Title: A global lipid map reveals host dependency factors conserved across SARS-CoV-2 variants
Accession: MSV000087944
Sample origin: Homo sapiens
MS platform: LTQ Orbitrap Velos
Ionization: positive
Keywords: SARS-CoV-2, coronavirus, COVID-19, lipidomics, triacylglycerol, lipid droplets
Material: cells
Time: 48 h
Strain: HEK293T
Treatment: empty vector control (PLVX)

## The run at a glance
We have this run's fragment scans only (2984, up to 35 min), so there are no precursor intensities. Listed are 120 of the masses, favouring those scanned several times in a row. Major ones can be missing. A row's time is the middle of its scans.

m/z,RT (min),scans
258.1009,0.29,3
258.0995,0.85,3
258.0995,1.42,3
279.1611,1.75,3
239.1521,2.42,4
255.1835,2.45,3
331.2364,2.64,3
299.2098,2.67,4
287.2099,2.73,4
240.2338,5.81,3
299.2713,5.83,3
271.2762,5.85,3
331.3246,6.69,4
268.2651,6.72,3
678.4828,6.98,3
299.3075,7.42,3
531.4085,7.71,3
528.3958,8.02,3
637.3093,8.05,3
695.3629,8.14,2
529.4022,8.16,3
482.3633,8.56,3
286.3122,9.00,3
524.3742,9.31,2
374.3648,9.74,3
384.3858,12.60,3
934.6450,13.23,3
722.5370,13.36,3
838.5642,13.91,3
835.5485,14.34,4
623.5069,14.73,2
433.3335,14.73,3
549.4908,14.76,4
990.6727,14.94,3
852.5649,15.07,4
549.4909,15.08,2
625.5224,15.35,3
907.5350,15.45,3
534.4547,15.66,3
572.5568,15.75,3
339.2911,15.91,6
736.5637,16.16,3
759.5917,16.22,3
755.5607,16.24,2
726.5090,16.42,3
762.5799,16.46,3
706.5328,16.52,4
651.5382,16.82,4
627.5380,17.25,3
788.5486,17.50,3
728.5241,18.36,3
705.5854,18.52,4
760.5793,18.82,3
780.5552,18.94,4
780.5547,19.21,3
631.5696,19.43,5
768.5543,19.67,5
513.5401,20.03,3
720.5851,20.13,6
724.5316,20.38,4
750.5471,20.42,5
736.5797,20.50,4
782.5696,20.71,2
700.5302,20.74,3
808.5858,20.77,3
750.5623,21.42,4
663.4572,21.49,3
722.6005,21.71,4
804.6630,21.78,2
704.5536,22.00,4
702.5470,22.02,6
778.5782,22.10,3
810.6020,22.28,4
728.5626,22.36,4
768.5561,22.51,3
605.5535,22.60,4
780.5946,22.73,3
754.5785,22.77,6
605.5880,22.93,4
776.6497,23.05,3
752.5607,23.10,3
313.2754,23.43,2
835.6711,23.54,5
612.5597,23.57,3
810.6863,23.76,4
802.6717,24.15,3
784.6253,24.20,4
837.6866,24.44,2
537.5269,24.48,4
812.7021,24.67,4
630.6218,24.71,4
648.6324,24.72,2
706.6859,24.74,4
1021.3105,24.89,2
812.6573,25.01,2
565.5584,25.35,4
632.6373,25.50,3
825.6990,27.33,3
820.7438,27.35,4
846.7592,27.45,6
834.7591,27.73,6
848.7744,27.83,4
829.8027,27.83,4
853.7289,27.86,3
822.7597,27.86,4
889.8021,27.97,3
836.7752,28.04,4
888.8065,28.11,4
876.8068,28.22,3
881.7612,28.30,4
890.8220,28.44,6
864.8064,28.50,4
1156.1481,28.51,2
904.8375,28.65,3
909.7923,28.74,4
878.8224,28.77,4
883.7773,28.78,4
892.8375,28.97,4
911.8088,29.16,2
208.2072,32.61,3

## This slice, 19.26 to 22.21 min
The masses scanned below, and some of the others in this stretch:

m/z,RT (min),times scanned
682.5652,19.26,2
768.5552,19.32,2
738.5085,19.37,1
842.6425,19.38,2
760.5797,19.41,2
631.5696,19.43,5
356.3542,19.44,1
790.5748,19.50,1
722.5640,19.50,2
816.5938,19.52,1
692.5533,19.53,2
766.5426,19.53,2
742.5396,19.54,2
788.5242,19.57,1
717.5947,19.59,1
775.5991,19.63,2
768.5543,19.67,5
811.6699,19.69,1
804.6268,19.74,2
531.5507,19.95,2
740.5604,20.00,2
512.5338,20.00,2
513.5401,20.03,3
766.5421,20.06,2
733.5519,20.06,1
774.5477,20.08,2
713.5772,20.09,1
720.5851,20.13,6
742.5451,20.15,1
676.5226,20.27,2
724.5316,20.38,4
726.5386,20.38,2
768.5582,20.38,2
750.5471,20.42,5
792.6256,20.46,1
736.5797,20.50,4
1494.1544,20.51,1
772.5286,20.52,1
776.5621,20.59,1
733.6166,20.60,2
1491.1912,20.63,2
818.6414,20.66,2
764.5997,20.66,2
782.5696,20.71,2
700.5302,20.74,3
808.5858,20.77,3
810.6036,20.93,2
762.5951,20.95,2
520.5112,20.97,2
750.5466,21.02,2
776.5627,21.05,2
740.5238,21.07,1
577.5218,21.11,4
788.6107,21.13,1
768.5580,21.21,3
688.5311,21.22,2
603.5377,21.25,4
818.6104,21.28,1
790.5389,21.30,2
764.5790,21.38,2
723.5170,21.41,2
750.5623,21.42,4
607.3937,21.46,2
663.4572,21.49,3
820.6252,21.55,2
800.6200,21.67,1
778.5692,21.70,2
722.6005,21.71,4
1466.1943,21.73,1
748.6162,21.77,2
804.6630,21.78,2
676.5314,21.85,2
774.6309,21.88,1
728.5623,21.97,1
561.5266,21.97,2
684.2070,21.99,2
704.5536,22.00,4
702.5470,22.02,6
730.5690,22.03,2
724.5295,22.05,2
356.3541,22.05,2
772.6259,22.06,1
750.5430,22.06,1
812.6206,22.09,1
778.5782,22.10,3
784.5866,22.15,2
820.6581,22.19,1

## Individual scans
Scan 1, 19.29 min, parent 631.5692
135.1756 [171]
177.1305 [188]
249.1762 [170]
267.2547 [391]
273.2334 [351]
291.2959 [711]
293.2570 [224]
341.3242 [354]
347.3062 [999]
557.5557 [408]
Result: Ion formula probably C41H75O4+. This scan alone may not settle the call. Some main peaks are unassigned, so the spectrum may be mixed.

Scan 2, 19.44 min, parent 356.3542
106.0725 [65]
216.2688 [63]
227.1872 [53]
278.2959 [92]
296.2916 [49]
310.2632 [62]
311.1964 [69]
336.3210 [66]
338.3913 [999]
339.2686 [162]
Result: The ion is C22H46NO2+. Some main peaks are unassigned, so the spectrum may be mixed.

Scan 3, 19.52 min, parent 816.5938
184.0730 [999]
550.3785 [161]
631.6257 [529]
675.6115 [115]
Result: [M+H]+ of PC O-40:8, C48H82NO7P (rule-based lipid annotation). Sum composition; the individual chains are not resolved.

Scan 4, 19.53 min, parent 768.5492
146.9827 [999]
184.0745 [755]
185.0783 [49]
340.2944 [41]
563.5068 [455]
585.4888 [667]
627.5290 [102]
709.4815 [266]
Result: Mass differences fit C2H8NO4P to 627.5290. Ion formula probably C43H77NO8P+. The selected precursor is its M+2 isotope peak.

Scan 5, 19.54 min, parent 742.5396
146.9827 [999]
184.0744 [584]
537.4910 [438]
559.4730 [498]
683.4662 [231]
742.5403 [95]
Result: Mass differences fit C3H9N to 683.4662. Likely the lipid PC 31:0 (C39H78NO8P, [M+Na]+). Estimated probability 0.82.

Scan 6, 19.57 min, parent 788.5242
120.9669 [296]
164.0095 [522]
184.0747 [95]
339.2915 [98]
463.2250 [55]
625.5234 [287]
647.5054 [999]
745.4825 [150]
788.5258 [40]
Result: Mass differences fit C2H8NO4P to 647.5054. Ion formula probably C43H76NNaO8P+. Estimated probability 0.84.

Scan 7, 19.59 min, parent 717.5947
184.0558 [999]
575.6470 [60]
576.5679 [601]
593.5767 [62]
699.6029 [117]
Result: Ion formula probably C40H82N2O6P+. Some main peaks are unassigned, so the spectrum may be mixed.

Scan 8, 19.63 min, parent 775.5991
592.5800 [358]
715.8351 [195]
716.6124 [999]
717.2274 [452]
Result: Ion formula probably C42H84N2O8P+. This scan alone may not settle the call.

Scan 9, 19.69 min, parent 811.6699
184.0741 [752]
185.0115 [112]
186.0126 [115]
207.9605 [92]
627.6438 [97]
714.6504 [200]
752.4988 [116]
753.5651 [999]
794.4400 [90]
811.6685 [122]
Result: Fragments are those of a sphingomyelin. Mass fits SM 42:3;O2, C47H91N2O6P, as [M+H]+. Only the total of carbons and double bonds is known.

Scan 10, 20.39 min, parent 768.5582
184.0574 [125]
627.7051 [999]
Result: Ion formula probably C43H79NO8P+. Some main peaks are unassigned, so the spectrum may be mixed.

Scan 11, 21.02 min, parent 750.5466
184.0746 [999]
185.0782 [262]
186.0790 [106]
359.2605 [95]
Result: Ion formula probably C43H77NO7P+. Estimated probability 0.82. Likely class: Glycerophospholipids.

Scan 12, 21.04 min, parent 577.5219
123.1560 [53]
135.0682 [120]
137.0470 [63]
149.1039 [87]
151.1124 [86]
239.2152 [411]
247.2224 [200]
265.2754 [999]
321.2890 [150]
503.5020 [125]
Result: Ion formula probably C37H69O4+. This scan alone may not settle the call. Some main peaks are unassigned, so the spectrum may be mixed.

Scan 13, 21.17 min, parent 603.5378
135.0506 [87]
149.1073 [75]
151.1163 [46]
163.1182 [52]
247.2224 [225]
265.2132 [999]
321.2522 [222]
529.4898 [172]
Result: Ion formula probably C39H71O4+. This scan alone may not settle the call. Some main peaks are unassigned, so the spectrum may be mixed.

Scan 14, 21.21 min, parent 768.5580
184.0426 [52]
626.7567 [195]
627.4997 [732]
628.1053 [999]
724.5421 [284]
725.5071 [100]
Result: Ion formula probably C43H79NO8P+. Some main peaks are unassigned, so the spectrum may be mixed.

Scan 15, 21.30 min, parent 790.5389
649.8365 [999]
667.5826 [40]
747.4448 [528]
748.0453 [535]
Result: Ion formula probably C43H78NNaO8P+. This scan alone may not settle the call. Some main peaks are unassigned, so the spectrum may be mixed.

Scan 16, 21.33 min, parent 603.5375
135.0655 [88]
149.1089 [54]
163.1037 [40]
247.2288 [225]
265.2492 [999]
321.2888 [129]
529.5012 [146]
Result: Ion formula probably C39H71O4+. Some main peaks are unassigned, so the spectrum may be mixed.

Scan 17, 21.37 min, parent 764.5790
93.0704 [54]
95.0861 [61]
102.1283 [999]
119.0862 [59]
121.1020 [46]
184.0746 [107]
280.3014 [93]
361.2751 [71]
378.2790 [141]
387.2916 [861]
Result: Fragments with one fitting formula: 119.0862 C9H11+, 102.1283 C6H16N+, 95.0861 C7H11+, 93.0704 C7H9+. No formula scored well. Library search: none.

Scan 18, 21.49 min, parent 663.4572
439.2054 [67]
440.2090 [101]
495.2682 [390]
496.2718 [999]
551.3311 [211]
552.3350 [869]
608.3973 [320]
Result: Likely Tris(2,4-di-tert-butylphenyl)phosphate, CC(C)(C)c1ccc(OP(=O)(Oc2ccc(C(C)(C)C)cc2C(C)(C)C)Oc2ccc(C(C)(C)C)cc2C(C)(C)C)c(C(C)(C)C)c1 (C42H63O4P, [M+H]+).

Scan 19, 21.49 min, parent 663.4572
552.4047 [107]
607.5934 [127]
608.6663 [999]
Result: The ion is C42H64O4P+. This scan alone may not settle the call. Some main peaks are unassigned, so the spectrum may be mixed.

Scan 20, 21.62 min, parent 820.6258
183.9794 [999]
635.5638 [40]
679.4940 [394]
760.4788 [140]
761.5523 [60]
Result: The ion is C48H87NO7P+. This scan alone may not settle the call.

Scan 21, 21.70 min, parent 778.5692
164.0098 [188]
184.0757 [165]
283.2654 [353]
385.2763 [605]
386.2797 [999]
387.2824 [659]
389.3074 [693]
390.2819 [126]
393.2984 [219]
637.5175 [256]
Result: Ion formula probably C45H79NO7P+. The selected precursor is its M+2 isotope peak. Estimated probability 0.60.

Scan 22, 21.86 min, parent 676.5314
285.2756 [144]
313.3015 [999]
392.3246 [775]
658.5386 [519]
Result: Ion formula probably C37H75NO7P+. This scan alone may not settle the call.

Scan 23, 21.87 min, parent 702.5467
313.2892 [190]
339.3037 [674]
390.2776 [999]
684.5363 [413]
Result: Mass differences fit H2O to 684.5363. Ion formula probably C39H77NO7P+. This scan alone may not settle the call.

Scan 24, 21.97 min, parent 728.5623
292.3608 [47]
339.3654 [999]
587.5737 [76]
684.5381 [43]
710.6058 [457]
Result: Ion formula probably C41H79NO7P+. This scan alone may not settle the call. Estimated probability 0.84.

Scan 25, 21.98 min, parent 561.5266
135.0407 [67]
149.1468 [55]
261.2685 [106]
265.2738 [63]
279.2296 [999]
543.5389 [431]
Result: Ion formula probably C37H69O3+. This scan alone may not settle the call.

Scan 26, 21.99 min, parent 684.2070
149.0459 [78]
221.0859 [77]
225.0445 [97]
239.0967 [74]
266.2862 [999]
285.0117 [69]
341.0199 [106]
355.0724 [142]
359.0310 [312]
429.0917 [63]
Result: Reads as siloxane background ion. Estimated probability 0.95.

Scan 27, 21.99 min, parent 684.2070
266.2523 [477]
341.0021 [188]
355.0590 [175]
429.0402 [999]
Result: Reads as siloxane background ion. This scan alone may not settle the call. Estimated probability 0.93.

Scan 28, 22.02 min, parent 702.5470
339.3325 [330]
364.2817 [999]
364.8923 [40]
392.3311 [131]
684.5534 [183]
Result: The ion is C39H77NO7P+. This scan alone may not settle the call.

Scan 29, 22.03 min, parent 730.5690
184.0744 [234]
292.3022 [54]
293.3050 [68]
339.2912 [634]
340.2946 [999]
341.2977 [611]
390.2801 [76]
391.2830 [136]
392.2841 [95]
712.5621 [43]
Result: Ion formula probably C41H79NO7P+. The selected precursor is its M+2 isotope peak. Estimated probability 0.60.

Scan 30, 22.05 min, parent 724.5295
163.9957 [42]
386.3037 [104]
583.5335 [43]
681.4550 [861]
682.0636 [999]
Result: The ion is C39H76NNaO7P+. This scan alone may not settle the call. Some main peaks are unassigned, so the spectrum may be mixed.

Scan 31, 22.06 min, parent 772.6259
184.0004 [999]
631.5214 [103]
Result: The ion is C44H87NO7P+. This scan alone may not settle the call.

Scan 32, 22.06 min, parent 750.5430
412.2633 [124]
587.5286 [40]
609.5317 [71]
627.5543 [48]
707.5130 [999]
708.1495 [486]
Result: Ion formula probably C41H78NNaO7P+. Another ion of the same compound would help confirm this. Some main peaks are unassigned, so the spectrum may be mixed.

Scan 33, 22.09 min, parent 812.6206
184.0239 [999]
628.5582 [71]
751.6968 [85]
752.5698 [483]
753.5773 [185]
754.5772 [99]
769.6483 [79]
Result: Ion formula probably C46H87NO8P+.

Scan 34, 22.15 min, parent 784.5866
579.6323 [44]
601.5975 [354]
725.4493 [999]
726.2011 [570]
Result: Ion formula probably C42H84NNaO8P+. Some main peaks are unassigned, so the spectrum may be mixed.

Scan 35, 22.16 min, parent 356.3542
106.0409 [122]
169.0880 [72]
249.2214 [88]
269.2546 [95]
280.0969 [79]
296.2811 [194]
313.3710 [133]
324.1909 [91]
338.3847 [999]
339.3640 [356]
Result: The ion is C22H46NO2+. Some main peaks are unassigned, so the spectrum may be mixed.

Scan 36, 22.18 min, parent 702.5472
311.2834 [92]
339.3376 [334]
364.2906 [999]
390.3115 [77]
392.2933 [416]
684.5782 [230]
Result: The ion is C39H77NO7P+. This scan alone may not settle the call. Estimated probability 0.95.

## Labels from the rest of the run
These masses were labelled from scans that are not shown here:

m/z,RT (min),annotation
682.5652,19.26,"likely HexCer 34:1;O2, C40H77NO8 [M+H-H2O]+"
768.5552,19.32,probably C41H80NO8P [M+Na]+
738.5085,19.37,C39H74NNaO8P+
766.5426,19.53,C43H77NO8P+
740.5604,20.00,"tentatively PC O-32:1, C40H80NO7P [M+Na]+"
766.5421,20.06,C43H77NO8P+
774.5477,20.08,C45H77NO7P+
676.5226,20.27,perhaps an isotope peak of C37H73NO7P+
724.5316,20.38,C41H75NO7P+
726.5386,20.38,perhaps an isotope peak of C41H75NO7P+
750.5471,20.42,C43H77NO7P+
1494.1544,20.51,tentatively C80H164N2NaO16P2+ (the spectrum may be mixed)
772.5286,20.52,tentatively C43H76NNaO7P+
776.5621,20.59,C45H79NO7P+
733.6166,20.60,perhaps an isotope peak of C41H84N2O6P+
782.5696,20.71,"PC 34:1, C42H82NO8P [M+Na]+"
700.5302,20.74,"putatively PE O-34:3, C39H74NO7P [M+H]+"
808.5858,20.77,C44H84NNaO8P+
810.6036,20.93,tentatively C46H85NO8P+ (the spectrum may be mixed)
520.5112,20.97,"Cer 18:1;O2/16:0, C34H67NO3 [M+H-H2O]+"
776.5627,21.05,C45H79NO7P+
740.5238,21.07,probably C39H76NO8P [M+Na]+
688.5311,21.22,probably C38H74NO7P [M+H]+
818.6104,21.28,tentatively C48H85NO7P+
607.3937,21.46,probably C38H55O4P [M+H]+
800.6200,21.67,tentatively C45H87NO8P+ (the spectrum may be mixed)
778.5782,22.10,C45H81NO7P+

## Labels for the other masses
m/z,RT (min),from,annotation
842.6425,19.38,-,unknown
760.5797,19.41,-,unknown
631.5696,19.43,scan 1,tentatively C41H75O4+ (the spectrum may be mixed)
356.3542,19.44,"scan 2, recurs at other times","probably C22H46NO2+ (the spectrum may be mixed) (perhaps background, or a peak's tail)"
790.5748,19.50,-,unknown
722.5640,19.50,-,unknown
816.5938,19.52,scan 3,"PC O-40:8, C48H82NO7P [M+H]+"
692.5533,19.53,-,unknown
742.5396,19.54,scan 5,"likely PC 31:0, C39H78NO8P [M+Na]+"
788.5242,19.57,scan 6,tentatively C43H76NNaO8P+
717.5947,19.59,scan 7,tentatively C40H82N2O6P+ (the spectrum may be mixed)
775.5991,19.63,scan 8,tentatively C42H84N2O8P+
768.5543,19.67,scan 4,perhaps an isotope peak of C43H77NO8P+
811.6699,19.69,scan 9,"SM 42:3;O2, C47H91N2O6P [M+H]+"
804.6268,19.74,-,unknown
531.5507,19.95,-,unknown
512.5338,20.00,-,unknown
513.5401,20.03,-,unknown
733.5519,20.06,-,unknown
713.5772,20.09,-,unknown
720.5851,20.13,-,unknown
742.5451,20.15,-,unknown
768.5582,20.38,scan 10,tentatively C43H79NO8P+ (the spectrum may be mixed)
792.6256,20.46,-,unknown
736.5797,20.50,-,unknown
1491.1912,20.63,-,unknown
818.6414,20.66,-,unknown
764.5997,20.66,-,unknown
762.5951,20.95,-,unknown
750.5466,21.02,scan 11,tentatively C43H77NO7P+
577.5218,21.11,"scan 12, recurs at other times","tentatively C37H69O4+ (the spectrum may be mixed) (perhaps background, or a peak's tail)"
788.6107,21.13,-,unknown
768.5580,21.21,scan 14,tentatively C43H79NO8P+ (the spectrum may be mixed)
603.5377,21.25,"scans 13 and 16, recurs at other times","tentatively C39H71O4+ (the spectrum may be mixed) (perhaps background, or a peak's tail)"
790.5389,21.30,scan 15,tentatively C43H78NNaO8P+ (the spectrum may be mixed)
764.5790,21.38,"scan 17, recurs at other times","unknown (perhaps background, or a peak's tail)"
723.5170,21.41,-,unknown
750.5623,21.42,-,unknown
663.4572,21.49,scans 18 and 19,"likely Tris(2,4-di-tert-butylphenyl)phosphate, C42H63O4P [M+H]+, usually a lab contaminant"
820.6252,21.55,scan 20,probably C48H87NO7P+
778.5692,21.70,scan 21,perhaps an isotope peak of C45H79NO7P+
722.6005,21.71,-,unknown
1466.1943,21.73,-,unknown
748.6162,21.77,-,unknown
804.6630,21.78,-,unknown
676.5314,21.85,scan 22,tentatively C37H75NO7P+
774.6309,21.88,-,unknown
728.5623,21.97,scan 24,tentatively C41H79NO7P+
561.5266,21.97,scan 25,tentatively C37H69O3+
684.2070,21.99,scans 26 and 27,probably a siloxane background ion
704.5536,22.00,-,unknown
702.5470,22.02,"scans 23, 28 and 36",tentatively C39H77NO7P+
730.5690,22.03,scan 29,perhaps an isotope peak of C41H79NO7P+
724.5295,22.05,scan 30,probably C39H76NNaO7P+ (the spectrum may be mixed)
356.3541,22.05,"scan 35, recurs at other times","probably C22H46NO2+ (the spectrum may be mixed) (perhaps background, or a peak's tail)"
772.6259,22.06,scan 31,probably C44H87NO7P+
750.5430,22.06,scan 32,tentatively C41H78NNaO7P+ (the spectrum may be mixed)
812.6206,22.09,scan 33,tentatively C46H87NO8P+
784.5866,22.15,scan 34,tentatively C42H84NNaO8P+ (the spectrum may be mixed)
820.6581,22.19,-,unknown